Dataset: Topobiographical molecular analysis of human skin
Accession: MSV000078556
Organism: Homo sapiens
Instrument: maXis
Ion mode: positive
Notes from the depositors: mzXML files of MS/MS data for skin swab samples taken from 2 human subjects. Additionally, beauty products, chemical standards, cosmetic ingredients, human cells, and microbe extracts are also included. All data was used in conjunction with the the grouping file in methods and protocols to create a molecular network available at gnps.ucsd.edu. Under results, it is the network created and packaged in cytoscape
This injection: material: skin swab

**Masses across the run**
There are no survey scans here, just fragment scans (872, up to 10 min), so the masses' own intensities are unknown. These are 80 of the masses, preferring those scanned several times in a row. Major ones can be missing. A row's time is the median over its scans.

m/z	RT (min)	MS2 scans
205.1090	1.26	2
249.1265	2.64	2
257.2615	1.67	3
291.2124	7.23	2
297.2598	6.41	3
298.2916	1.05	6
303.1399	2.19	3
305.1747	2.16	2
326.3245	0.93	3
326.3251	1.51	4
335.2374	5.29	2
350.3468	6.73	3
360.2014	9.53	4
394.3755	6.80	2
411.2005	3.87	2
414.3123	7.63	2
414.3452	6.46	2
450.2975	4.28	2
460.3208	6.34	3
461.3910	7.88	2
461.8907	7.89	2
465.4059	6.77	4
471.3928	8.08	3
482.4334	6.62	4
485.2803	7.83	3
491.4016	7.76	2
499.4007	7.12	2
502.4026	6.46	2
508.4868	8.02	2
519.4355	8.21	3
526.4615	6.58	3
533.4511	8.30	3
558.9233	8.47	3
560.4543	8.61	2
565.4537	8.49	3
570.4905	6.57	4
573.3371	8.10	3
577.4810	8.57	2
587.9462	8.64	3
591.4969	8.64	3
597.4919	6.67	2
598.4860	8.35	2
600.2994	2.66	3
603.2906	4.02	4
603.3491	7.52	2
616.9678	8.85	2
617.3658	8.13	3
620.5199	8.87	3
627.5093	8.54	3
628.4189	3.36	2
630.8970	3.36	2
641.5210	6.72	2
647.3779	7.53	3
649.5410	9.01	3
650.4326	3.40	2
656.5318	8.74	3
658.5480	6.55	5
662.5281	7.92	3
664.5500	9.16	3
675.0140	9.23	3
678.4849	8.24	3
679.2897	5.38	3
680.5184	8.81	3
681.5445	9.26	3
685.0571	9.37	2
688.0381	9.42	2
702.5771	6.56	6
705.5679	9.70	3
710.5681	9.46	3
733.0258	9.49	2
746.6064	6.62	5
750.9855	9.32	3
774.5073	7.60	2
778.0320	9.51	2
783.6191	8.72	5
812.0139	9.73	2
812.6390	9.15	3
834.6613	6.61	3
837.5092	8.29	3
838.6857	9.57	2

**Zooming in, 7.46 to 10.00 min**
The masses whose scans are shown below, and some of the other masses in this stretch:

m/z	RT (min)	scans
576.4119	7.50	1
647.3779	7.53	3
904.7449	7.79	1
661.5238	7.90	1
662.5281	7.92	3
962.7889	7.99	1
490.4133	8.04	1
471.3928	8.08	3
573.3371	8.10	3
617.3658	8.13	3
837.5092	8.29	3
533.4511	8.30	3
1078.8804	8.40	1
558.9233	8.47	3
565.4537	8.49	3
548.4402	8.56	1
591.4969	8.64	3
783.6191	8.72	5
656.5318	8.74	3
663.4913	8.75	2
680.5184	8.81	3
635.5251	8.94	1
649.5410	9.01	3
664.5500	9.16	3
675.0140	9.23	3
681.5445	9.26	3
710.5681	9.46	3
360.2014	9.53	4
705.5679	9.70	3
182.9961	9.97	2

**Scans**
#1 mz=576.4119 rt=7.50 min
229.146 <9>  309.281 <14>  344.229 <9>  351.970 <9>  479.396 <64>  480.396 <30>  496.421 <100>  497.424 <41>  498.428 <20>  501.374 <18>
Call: Ion formula probably C30H58NO9+. This scan alone may not settle the call.

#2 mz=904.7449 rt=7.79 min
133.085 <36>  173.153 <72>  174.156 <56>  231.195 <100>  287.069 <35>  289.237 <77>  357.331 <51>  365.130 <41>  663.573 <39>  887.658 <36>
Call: Ion formula probably C58H98NO6+. This scan alone may not settle the call.
Peak formulas, by exact mass:
  173.153: C10H21O2+
  231.195: C13H27O3+
  287.069: C19H11O3+
  289.237: C16H33O4+
  357.331: C22H45O3+
  663.573: C45H75O3+

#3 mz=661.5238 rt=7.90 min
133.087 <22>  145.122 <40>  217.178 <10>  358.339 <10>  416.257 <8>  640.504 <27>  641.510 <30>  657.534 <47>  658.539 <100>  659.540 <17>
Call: Likely inorganic or metal-containing ion.

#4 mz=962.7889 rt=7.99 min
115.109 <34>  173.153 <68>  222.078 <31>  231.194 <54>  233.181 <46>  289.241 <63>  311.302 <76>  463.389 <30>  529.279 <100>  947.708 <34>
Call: Ion formula probably C54H108NO12+. Another ion of the same compound would help confirm this.

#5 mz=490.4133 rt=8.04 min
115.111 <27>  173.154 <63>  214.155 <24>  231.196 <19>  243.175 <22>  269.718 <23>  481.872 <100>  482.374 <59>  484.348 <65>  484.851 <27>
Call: Ion formula probably C27H56NO6+. This scan alone may not settle the call. Some main peaks are unassigned, so the spectrum may be mixed.

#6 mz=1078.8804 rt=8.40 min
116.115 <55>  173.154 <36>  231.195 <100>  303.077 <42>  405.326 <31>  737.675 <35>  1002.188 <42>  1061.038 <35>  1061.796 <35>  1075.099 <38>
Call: Ion formula probably C71H116NO6+.
Peak formulas, by exact mass:
  173.154: C10H21O2+
  231.195: C13H27O3+
  737.675: C50H89O3+

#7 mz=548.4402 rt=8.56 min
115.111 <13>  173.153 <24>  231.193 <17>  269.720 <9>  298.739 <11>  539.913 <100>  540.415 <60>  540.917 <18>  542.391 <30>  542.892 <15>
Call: Ion formula probably C30H60NO7+. What was isolated is the M+2 isotope of that ion.

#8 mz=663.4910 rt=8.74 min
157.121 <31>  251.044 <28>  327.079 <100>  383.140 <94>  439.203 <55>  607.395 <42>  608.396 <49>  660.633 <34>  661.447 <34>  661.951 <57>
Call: Ion formula probably C36H68N2NaO7+. This spectrum alone may not be enough to confirm it.

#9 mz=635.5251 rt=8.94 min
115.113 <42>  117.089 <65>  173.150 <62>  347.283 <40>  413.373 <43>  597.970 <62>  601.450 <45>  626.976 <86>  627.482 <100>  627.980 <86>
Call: Ion formula probably C39H71O6+. This scan alone may not settle the call.

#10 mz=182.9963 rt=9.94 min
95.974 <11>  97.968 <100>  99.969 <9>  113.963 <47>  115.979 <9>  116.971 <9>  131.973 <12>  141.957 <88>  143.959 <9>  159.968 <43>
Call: Likely inorganic or metal-containing ion.

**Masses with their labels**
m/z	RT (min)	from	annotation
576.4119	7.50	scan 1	tentatively C30H58NO9+, in a PEG-type series, so probably a contaminant
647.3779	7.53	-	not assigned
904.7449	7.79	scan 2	tentatively C58H98NO6+
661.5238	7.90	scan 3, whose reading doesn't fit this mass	not assigned
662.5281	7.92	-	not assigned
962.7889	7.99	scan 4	tentatively C54H108NO12+
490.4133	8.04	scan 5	tentatively C27H56NO6+ (the spectrum may be mixed)
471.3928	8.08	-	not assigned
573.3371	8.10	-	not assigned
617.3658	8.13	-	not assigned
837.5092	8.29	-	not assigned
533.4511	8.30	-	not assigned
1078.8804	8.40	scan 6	tentatively C71H116NO6+
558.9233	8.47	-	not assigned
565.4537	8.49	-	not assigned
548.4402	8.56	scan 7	perhaps an isotope peak of C30H60NO7+
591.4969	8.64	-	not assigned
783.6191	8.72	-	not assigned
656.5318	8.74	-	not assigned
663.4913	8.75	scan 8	tentatively C36H68N2NaO7+
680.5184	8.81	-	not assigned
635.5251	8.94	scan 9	tentatively C39H71O6+
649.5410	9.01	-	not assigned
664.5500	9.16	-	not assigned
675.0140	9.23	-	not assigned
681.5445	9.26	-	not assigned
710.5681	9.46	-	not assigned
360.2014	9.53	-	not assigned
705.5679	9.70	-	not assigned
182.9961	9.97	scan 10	probably an inorganic or metal-containing ion